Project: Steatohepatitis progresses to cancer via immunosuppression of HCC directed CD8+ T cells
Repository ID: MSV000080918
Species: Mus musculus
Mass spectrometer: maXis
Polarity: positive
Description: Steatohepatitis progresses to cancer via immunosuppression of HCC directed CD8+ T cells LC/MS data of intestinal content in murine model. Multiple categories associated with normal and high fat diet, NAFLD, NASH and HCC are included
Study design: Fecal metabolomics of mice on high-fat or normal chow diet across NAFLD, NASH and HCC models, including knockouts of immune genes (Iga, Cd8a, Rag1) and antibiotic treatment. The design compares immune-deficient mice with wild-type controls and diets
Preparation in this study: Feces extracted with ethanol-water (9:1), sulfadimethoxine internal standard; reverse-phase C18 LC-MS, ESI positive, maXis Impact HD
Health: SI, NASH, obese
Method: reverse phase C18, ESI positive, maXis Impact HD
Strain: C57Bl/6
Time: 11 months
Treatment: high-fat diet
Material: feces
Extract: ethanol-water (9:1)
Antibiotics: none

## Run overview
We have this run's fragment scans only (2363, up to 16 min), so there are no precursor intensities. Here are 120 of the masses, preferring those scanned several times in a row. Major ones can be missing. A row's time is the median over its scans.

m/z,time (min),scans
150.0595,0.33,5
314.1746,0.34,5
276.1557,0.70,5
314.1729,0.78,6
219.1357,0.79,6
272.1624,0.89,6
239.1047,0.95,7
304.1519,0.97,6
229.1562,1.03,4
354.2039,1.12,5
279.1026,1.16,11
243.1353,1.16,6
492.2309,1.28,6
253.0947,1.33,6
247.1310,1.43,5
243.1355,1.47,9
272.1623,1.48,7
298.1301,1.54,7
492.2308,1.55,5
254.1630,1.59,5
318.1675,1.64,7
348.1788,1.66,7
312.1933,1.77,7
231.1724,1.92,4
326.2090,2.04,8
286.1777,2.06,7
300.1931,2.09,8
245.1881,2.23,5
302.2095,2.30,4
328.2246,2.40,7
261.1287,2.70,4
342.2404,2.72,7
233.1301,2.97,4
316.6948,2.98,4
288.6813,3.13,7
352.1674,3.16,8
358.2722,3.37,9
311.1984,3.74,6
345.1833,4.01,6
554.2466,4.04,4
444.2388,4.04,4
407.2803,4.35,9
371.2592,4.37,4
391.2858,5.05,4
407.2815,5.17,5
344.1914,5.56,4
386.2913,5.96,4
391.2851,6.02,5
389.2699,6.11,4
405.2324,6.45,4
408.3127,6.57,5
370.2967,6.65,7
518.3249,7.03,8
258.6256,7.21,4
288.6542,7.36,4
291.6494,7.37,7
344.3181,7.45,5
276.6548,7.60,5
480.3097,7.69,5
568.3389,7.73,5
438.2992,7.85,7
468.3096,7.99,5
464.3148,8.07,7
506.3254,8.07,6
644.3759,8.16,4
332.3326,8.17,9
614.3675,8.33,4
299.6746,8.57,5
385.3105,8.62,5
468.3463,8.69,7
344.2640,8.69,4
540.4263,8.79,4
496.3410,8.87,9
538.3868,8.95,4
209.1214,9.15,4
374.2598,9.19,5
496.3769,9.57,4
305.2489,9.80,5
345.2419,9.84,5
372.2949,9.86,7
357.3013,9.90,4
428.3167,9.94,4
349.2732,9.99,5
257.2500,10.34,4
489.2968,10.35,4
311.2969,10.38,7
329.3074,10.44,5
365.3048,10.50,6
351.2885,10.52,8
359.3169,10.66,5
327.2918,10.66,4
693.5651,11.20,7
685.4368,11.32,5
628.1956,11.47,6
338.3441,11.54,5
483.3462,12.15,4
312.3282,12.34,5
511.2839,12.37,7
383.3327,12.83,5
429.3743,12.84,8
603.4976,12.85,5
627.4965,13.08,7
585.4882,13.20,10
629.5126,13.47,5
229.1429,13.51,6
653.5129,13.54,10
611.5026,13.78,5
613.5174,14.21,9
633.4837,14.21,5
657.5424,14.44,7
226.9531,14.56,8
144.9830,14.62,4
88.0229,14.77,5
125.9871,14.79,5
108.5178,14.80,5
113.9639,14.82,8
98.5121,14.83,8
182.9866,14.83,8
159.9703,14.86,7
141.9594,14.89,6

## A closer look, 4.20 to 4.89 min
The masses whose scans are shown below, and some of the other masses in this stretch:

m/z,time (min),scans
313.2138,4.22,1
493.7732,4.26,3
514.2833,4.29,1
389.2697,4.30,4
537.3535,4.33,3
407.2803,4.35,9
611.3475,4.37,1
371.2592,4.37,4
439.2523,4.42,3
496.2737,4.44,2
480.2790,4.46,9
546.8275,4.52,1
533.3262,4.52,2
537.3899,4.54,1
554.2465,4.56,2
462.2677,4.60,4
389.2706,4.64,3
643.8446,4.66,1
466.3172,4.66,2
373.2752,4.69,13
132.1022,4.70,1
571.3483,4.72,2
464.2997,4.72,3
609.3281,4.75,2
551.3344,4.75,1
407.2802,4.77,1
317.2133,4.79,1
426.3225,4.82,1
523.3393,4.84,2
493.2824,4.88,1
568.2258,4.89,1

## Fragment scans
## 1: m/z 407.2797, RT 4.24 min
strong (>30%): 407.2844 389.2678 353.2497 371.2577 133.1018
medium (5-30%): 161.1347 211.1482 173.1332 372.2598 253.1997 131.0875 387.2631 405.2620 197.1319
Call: Ion formula C24H39O5+; adduct and structure open.
Assigned peaks:
  407.2844: C24H39O5+ precursor
  389.2678: C24H37O4+ (H2O lost)
  371.2577: C24H35O3+ (2 H2O lost)
  353.2497: C24H33O2+ (3 H2O lost)
  211.1482: C16H19+
  197.1319: C15H17+
  173.1332: C13H17+
  161.1347: C12H17+
  133.1018: C10H13+
  131.0875: C10H11+

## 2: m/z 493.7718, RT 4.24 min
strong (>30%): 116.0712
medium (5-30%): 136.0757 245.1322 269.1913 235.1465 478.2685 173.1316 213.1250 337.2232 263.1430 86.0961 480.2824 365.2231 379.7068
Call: By mass alone: 116.0712 C5H10NO2+, 86.0961 C5H12N+. No confident formula. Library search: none.

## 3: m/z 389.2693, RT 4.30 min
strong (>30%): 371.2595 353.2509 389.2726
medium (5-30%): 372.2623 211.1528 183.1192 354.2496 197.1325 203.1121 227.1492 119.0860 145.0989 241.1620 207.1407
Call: Ion formula C24H37O4+; adduct and structure open.
Assigned peaks:
  389.2726: C24H37O4+ precursor
  371.2595: C24H35O3+ (H2O lost)
  353.2509: C24H33O2+ (2 H2O lost)
  241.1620: C17H21O+
  207.1407: C13H19O2+
  197.1325: C15H17+
  183.1192: C14H15+
  119.0860: C9H11+
Candidates, with the chance of each:
  3,12-Diketocholanic acid, CC(CCC(=O)O)C1CCC2C3CCC4CC(=O)CCC4(C)C3CC(=O)C12C as [M+H]+ 7%
  CC(CCC(=O)O)C1CCC2C3C(O)C(O)C4CC(O)CCC4(C)C3CC(O)C12C as [M+H-2H2O]+ 4%
  3beta,7alpha,12alpha-Trihydroxychol-5-en-24-oic Acid, CC(CCC(=O)O)C1CCC2C3C(O)C=C4CC(O)CCC4(C)C3CC(O)C12C as [M+H-H2O]+ 4%
  something else 85%

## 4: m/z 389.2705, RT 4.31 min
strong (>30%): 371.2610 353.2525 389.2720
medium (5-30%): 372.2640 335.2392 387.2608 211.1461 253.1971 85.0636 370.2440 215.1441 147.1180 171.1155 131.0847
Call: Ion formula C24H37O4+; adduct and structure open. Likely class: Steroids and steroid derivatives.
Assigned peaks:
  389.2720: C24H37O4+ precursor
  371.2610: C24H35O3+ (H2O lost)
  353.2525: C24H33O2+ (2 H2O lost)
  335.2392: C24H31O+ (3 H2O lost)
  253.1971: C19H25+
  215.1441: C15H19O+
  171.1155: C13H15+
  147.1180: C11H15+
  131.0847: C10H11+
  85.0636: C5H9O+

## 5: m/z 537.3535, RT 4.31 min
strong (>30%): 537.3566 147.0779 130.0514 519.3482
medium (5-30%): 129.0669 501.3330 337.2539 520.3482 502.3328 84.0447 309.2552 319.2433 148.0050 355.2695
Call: Ion C29H49N2O7+, likely [M+H]+ of C29H48N2O7; structure open.
Assigned peaks:
  537.3566: C29H49N2O7+ precursor
  519.3482: C29H47N2O6+ (H2O lost)
  501.3330: C29H45N2O5+ (2 H2O lost)
  147.0779: C5H11N2O3+
  130.0514: C5H8NO3+
  129.0669: C5H9N2O2+
  84.0447: C4H6NO+

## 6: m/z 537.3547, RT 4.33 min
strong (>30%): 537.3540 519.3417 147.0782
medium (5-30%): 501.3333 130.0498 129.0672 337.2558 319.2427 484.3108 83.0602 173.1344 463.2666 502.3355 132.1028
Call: Ion C29H49N2O7+, likely [M+H]+ of C29H48N2O7; structure open. Likely class: Steroids and steroid derivatives.
Assigned peaks:
  537.3540: C29H49N2O7+ precursor
  519.3417: C29H47N2O6+ (H2O lost)
  501.3333: C29H45N2O5+ (2 H2O lost)
  484.3108: C29H42NO5+ (2 H2O + NH3 lost)
  463.2666: C26H39O7+ (C3H10N2 lost)
  337.2558: C17H37O6+
  319.2427: C19H31N2O2+
  173.1344: C13H17+
  147.0782: C5H11N2O3+
  132.1028: C6H14NO2+
  130.0498: C5H8NO3+
  129.0672: C5H9N2O2+
  83.0602: C4H7N2+

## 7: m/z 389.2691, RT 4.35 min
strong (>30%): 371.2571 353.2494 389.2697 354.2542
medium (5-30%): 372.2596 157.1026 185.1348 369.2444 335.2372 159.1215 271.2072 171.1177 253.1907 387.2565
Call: Ion formula C24H37O4+; adduct and structure open. Likely class: Steroids and steroid derivatives.
Assigned peaks:
  389.2697: C24H37O4+ precursor
  371.2571: C24H35O3+ (H2O lost)
  353.2494: C24H33O2+ (2 H2O lost)
  335.2372: C24H31O+ (3 H2O lost)
  271.2072: C19H27O+
  185.1348: C14H17+
  171.1177: C13H15+
  157.1026: C12H13+

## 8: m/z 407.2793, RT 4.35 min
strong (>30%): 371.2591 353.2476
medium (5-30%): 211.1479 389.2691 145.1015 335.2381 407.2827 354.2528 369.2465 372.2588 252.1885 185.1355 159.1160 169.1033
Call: Ion formula C24H39O5+; adduct and structure open.
Assigned peaks:
  407.2827: C24H39O5+ precursor
  389.2691: C24H37O4+ (H2O lost)
  371.2591: C24H35O3+ (2 H2O lost)
  353.2476: C24H33O2+ (3 H2O lost)
  335.2381: C24H31O+
  211.1479: C16H19+
  169.1033: C13H13+
  159.1160: C12H15+
  145.1015: C11H13+

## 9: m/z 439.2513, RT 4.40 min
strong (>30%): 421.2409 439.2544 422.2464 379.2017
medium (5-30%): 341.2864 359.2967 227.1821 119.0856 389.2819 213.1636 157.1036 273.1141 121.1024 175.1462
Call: Precursor loses H2O to 421.2409, SO3 to 359.2967. By mass alone: 121.1024 C9H13+. No confident formula. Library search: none.

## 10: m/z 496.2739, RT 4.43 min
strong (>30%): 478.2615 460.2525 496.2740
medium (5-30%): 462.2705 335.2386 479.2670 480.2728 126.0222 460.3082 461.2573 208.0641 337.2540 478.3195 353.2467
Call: Ion formula C26H42NO6S+; adduct and structure open.
Assigned peaks:
  496.2740: C26H42NO6S+ precursor
  478.2615: C26H40NO5S+ (H2O lost)
  460.2525: C26H38NO4S+ (2 H2O lost)
  353.2467: C24H33O2+
  208.0641: C7H14NO4S+
  126.0222: C2H8NO3S+

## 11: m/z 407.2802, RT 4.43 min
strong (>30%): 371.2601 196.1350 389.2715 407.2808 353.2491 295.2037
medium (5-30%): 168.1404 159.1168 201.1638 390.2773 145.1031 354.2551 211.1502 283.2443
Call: Ion C24H39O5+, likely [M+H]+ of C24H38O5; structure open.
Assigned peaks:
  407.2808: C24H39O5+ precursor
  389.2715: C24H37O4+ (H2O lost)
  371.2601: C24H35O3+ (2 H2O lost)
  353.2491: C24H33O2+ (3 H2O lost)
  295.2037: C21H27O+
  283.2443: C21H31+
  211.1502: C16H19+
  201.1638: C15H21+
  159.1168: C12H15+
  145.1031: C11H13+

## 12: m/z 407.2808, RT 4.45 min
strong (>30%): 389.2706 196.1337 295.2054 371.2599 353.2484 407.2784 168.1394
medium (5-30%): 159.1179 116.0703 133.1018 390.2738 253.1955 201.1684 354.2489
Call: Ion C24H39O5+, likely [M+H]+ of C24H38O5; structure open.
Assigned peaks:
  407.2784: C24H39O5+ precursor
  389.2706: C24H37O4+ (H2O lost)
  371.2599: C24H35O3+ (2 H2O lost)
  353.2484: C24H33O2+ (3 H2O lost)
  295.2054: C21H27O+
  159.1179: C12H15+
  133.1018: C10H13+

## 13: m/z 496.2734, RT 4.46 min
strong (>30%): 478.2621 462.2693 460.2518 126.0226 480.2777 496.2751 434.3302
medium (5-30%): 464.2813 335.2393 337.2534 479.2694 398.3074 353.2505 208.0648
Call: Ion formula C26H42NO6S+; adduct and structure open. Likely class: Steroids and steroid derivatives.
Assigned peaks:
  496.2751: C26H42NO6S+ precursor
  478.2621: C26H40NO5S+ (H2O lost)
  460.2518: C26H38NO4S+ (2 H2O lost)
  398.3074: C26H40NO2+ (H2O4S lost)
  208.0648: C7H14NO4S+
  126.0226: C2H8NO3S+

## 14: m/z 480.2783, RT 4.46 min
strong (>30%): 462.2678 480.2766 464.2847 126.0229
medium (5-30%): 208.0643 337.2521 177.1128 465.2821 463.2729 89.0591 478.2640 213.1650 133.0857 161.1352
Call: Ion formula C26H42NO5S+; adduct and structure open. Likely class: Steroids and steroid derivatives. May be an in-source fragment.
Assigned peaks:
  480.2766: C26H42NO5S+ precursor
  462.2678: C26H40NO4S+ (H2O lost)
  337.2521: C24H33O+
  213.1650: C16H21+
  208.0643: C7H14NO4S+
  161.1352: C9H21S+
  126.0229: C2H8NO3S+

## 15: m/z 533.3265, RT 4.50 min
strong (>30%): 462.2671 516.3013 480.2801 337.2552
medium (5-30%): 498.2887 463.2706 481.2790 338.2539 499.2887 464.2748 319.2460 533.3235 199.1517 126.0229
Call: Formula C26H45NO7S, ion [M+NH4]+. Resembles Taurocholic acid (N(CCS(=O)(=O)O)C(=O)CCC(C)C1CCC2C3C(O)CC4CC(O)CCC4(C)C3CC(O)C12C) but not peak for peak; possibly an isomer.
Assigned peaks:
  533.3235: C26H49N2O7S+ precursor
  516.3013: C26H46NO7S+ (NH3 lost)
  499.2887: C25H43N2O6S+
  498.2887: C26H44NO6S+ (H2O + NH3 lost)
  481.2790: C25H41N2O5S+
  480.2801: C26H42NO5S+ (2 H2O + NH3 lost)
  462.2671: C26H40NO4S+
  199.1517: C12H23S+
  126.0229: C2H8NO3S+

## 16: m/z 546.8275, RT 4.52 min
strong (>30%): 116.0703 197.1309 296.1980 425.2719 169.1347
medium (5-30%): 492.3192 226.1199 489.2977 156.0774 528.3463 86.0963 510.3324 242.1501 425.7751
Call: By mass alone: 116.0703 C5H10NO2+, 86.0963 C5H12N+. No confident formula. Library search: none.

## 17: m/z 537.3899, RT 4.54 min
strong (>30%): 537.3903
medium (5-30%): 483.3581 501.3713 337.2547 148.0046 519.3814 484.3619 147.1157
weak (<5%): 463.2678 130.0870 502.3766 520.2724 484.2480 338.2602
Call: C30H52N2O6, [M+H]+: Lys-CA or an isomer (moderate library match). CC(CCC(=O)NC(CCCCN)C(=O)O)C1CCC2C3C(O)CC4CC(O)CCC4(C)C3CC(O)C12C.
Assigned peaks:
  537.3903: C30H53N2O6+ precursor
  519.3814: C30H51N2O5+ (H2O lost)
  501.3713: C30H49N2O4+ (2 H2O lost)
  483.3581: C30H47N2O3+ (3 H2O lost)
  147.1157: C11H15+
  130.0870: C6H12NO2+

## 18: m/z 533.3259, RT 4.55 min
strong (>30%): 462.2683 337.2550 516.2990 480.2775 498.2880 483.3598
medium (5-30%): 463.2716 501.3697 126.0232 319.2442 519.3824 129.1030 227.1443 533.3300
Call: C26H45NO7S, [M+NH4]+: Taurocholic acid or an isomer (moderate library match). C1(O)CC2CC(O)CCC2(C)C2CC(O)C3(C)C(C(C)CCC(=O)NCCS(=O)(=O)O)CCC3C12.
Assigned peaks:
  533.3300: C26H49N2O7S+ precursor
  516.2990: C26H46NO7S+ (NH3 lost)
  498.2880: C26H44NO6S+ (H2O + NH3 lost)
  480.2775: C26H42NO5S+ (2 H2O + NH3 lost)
  462.2683: C26H40NO4S+
  227.1443: C16H19O+
  126.0232: C2H8NO3S+

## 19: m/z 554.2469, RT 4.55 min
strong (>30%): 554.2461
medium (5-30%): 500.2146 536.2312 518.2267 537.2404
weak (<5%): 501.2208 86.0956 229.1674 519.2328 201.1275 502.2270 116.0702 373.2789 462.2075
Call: Precursor loses 2 H2O to 518.2267, 3 H2O to 500.2146. By mass alone: 116.0702 C5H10NO2+, 86.0956 C5H12N+. Ranked ion formulas (unconfirmed): C23H40NO14+ 0.33. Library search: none.

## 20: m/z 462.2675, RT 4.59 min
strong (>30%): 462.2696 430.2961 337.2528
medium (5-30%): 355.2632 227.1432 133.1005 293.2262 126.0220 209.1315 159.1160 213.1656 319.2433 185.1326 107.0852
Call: Ion formula C26H40NO4S+; adduct and structure open. A better scan would help confirm this.
Assigned peaks:
  430.2961: C26H40NO4+ (S lost)
  355.2632: C24H35O2+
  337.2528: C24H33O+
  293.2262: C22H29+
  227.1432: C16H19O+
  209.1315: C16H17+
  185.1326: C14H17+
  159.1160: C12H15+
  133.1005: C10H13+
  126.0220: C2H8NO3S+
  107.0852: C8H11+

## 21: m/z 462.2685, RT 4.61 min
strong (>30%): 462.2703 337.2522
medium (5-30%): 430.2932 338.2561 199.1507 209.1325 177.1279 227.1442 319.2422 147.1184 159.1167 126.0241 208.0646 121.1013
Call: Ion formula probably C26H40NO4S+. May be an in-source fragment.
Assigned peaks:
  462.2703: C26H40NO4S+ precursor
  430.2932: C26H40NO4+ (S lost)
  337.2522: C24H33O+
  319.2422: C24H31+
  227.1442: C16H19O+
  209.1325: C16H17+
  208.0646: C7H14NO4S+
  177.1279: C12H17O+
  159.1167: C12H15+
  147.1184: C11H15+
  126.0241: C2H8NO3S+
  121.1013: C9H13+

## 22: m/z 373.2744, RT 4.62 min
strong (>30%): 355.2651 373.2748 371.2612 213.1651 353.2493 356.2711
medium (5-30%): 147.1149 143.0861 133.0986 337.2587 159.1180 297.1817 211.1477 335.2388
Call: Ion formula probably C24H37O3+.

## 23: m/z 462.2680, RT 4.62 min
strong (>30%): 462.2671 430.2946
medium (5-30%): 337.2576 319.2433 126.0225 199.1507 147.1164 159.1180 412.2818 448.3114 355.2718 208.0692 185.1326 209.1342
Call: Ion formula probably C26H40NO4S+. A better scan would help confirm this.
Assigned peaks:
  462.2671: C26H40NO4S+ precursor
  430.2946: C26H40NO4+ (S lost)
  412.2818: C26H38NO3+ (H2OS lost)
  185.1326: C14H17+
  159.1180: C12H15+
  147.1164: C11H15+
  126.0225: C2H8NO3S+

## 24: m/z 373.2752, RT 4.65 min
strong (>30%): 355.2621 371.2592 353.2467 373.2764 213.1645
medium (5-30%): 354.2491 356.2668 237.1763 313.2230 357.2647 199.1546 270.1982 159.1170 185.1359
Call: Ion formula probably C24H37O3+.

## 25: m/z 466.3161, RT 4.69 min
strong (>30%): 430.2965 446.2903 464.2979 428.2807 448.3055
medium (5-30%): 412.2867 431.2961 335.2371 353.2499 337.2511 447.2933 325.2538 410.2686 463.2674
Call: Likely glycocholic acid, CC(CCC(=O)NCC(=O)O)C1CCC2C3C(O)CC4CC(O)CCC4(C)C3CC(O)C12C or a close isomer (C26H43NO6, [M+H]+).
Assigned peaks:
  448.3055: C26H42NO5+ (H2O lost)
  430.2965: C26H40NO4+ (2 H2O lost)
  412.2867: C26H38NO3+ (3 H2O lost)
  353.2499: C24H33O2+
  337.2511: C24H33O+
  335.2371: C24H31O+
  325.2538: C23H33O+

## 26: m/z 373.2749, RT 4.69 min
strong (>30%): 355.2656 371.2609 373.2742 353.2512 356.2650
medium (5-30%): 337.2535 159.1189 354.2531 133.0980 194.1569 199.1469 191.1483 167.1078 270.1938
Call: Ion formula probably C24H37O3+.

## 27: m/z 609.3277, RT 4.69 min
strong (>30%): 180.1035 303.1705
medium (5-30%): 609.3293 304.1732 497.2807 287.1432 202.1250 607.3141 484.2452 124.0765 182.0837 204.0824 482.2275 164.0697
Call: Ion C33H45N4O7+, likely [M+H]+ of C33H44N4O7; structure open.
Assigned peaks:
  609.3293: C33H45N4O7+ precursor
  482.2275: C26H32N3O6+
  204.0824: C15H10N+
  202.1250: C13H16NO+
  182.0837: C9H12NO3+
  180.1035: C10H14NO2+
  124.0765: C7H10NO+

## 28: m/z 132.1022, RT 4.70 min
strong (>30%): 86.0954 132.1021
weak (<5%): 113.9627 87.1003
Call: Tentatively Leucine, CC(C)CC(N)C(=O)O or a related isomer (C6H13NO2, [M+H]+).
Assigned peaks:
  132.1021: C6H14NO2+ precursor
  86.0954: C5H12N+ (CH2O2 lost)

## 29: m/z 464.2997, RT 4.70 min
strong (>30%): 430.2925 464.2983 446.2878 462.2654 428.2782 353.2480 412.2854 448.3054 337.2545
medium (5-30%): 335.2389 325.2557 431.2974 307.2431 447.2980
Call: Ion C26H42NO6+, likely [M+H]+ of C26H41NO6; structure open.
Assigned peaks:
  464.2983: C26H42NO6+ precursor
  446.2878: C26H40NO5+ (H2O lost)
  428.2782: C26H38NO4+ (2 H2O lost)
  353.2480: C24H33O2+
  337.2545: C24H33O+
  335.2389: C24H31O+
  325.2557: C23H33O+
  307.2431: C23H31+
Candidates for C26H41NO6 [M+H]+, with the chance of each:
  7-oxo-glycodeoxycholate, CC(CCC(=O)NCC(=O)O)C1CCC2C3C(=O)CC4CC(O)CCC4(C)C3CC(O)C12C 29%
  CC(CCC(=O)NCC(=O)O)C1CCC2C3C(=O)C(O)C4CC(O)CCC4(C)C3CCC12C (in silico) 3%
  something else 68%

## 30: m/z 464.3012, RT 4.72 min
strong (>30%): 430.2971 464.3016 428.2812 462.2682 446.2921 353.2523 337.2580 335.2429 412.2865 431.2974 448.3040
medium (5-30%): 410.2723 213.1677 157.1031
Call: Ion C26H42NO6+, likely [M+H]+ of C26H41NO6; structure open. Likely class: Steroids and steroid derivatives.
Assigned peaks:
  464.3016: C26H42NO6+ precursor
  446.2921: C26H40NO5+ (H2O lost)
  428.2812: C26H38NO4+ (2 H2O lost)
  410.2723: C26H36NO3+ (3 H2O lost)
  353.2523: C24H33O2+
  337.2580: C17H37O6+
  335.2429: C17H35O6+
  157.1031: C12H13+
Candidates for C26H41NO6 [M+H]+, with the chance of each:
  7-oxo-glycodeoxycholate, CC(CCC(=O)NCC(=O)O)C1CCC2C3C(=O)CC4CC(O)CCC4(C)C3CC(O)C12C 29%
  CC(CCC(=O)NCC(=O)O)C1CCC2C3C(=O)C(O)C4CC(O)CCC4(C)C3CCC12C (in silico) 3%
  something else 68%

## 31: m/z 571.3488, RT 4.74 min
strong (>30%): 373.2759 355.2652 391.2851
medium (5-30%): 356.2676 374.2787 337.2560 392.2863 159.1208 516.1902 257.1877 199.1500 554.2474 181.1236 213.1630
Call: Tentatively CC(CCC(=O)O)C1CCC2C3C(O)CC4CC(OC5OC(CO)C(O)C(O)C5O)CCC4(C)C3CC(O)C12C or a related isomer (C30H50O10, [M+H]+).

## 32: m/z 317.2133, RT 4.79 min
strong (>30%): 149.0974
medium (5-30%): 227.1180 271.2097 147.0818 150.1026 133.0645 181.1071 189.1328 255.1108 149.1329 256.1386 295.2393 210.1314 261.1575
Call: Ion C20H29O3+, likely [M+H]+ of C20H28O3; structure open.
Assigned peaks:
  271.2097: C19H27O+ (CH2O2 lost)
  149.1329: C11H17+
  149.0974: C10H13O+
  147.0818: C10H11O+
  133.0645: C9H9O+
Candidates for C20H28O3 [M+H]+, with the chance of each:
  12-Hydroxydehydroabietic Acid, CC(C)c1cc2c(cc1O)C1(C)CCCC(C)(C(=O)O)C1CC2 14%
  4beta-Carboxy-19-nortotarol, CC(C)c1c(O)ccc2c1CCC1C(C)(C(=O)O)CCCC21C 4%
  something else 82%

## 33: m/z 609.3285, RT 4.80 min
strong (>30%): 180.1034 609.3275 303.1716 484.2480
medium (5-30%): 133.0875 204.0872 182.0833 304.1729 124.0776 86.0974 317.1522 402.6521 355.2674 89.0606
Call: Ion C33H45N4O7+, likely [M+H]+ of C33H44N4O7; structure open. A better scan would help confirm this.
Assigned peaks:
  609.3275: C33H45N4O7+ precursor
  303.1716: C17H23N2O3+
  204.0872: C8H14NO5+
  182.0833: C9H12NO3+
  180.1034: C10H14NO2+
  124.0776: C7H10NO+
  86.0974: C5H12N+

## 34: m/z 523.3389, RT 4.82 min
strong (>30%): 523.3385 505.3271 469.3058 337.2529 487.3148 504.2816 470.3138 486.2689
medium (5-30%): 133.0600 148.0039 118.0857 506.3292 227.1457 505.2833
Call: Likely Asn-CA, CC(CCC(=O)NC(CC(N)=O)C(=O)O)C1CCC2C3C(O)CC4CC(O)CCC4(C)C3CC(O)C12C or a close isomer (C28H46N2O7, [M+H]+).
Assigned peaks:
  523.3385: C28H47N2O7+ precursor
  505.3271: C28H45N2O6+ (H2O lost)
  487.3148: C28H43N2O5+ (2 H2O lost)
  470.3138: C25H44NO7+ (C3H3N lost)
  469.3058: C28H41N2O4+ (3 H2O lost)
  337.2529: C19H33N2O3+
  227.1457: C16H19O+
  133.0600: C4H9N2O3+
  118.0857: C5H12NO2+
Candidates for C28H46N2O7 [M+H]+, with the chance of each:
  Asn-CA, CC(CCC(=O)NC(CC(N)=O)C(=O)O)C1CCC2C3C(O)CC4CC(O)CCC4(C)C3CC(O)C12C 18%
  something else 82%

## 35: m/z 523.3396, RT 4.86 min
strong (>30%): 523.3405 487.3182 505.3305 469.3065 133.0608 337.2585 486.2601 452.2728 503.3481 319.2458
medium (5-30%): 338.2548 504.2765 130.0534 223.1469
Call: Ion formula probably C28H47N2O7+. Likely class: Steroids and steroid derivatives.
Assigned peaks:
  505.3305: C28H45N2O6+ (H2O lost)
  487.3182: C28H43N2O5+ (2 H2O lost)
  469.3065: C28H41N2O4+ (3 H2O lost)
  338.2548: C16H36NO6+
  337.2585: C17H37O6+
  319.2458: C17H35O5+
  133.0608: C4H9N2O3+

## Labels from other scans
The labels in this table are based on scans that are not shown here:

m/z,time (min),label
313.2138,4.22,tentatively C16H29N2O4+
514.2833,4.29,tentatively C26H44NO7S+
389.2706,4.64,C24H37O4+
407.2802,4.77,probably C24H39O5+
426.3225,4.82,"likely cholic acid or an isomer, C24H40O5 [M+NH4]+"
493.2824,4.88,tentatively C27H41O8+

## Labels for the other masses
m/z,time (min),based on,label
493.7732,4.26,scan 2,unassigned
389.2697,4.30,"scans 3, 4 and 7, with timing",probably [M+H-H2O]+ of the molecule that gives 407.2803 (C24H38O5)
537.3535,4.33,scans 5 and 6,probably C29H48N2O7 [M+H]+
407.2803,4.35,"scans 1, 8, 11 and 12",probably C24H38O5 [M+H]+
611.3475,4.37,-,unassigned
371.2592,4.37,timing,probably [M+H-2H2O]+ of the molecule that gives 407.2803 (C24H38O5)
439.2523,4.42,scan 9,unassigned
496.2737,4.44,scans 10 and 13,C26H42NO6S+
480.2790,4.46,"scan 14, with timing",probably [M+H-2H2O]+ of the molecule that gives 533.3262 (tentatively Taurocholic acid or an isomer)
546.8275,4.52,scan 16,unassigned
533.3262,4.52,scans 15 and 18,"tentatively Taurocholic acid or an isomer, C26H45NO7S [M+NH4]+"
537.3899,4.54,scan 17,"tentatively Lys-CA or an isomer, C30H52N2O6 [M+H]+"
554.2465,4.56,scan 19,unassigned
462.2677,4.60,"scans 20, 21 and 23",probably C26H40NO4S+
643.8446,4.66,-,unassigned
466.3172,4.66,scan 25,"likely glycocholic acid or an isomer, C26H43NO6 [M+H]+"
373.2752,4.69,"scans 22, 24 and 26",tentatively C24H37O3+
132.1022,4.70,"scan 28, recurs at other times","tentatively Leucine or an isomer, C6H13NO2 [M+H]+ (perhaps background, or a peak's tail)"
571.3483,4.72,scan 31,"tentatively CC(CCC(=O)O)C1CCC2C3C(O)CC4CC(OC5OC(CO)C(O)C(O)C5O)CCC4(C)C3CC(O)C12C or an isomer, C30H50O10 [M+H]+"
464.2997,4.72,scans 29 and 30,probably C26H41NO6 [M+H]+
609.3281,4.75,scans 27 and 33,probably C33H44N4O7 [M+H]+
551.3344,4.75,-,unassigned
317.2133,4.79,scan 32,probably C20H28O3 [M+H]+
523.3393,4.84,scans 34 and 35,"likely Asn-CA or an isomer, C28H46N2O7 [M+H]+"
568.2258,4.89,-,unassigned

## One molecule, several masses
- At 4.35 min, 3 masses probably come from one molecule, C24H38O5: 407.2803 [M+H]+, 389.2697 [M+H-H2O]+ and 371.2592 [M+H-2H2O]+.
- At 4.52 min, 2 masses probably come from one molecule, tentatively Taurocholic acid or an isomer (C26H45NO7S): 533.3262 [M+NH4]+ and 480.2790 [M+H-2H2O]+.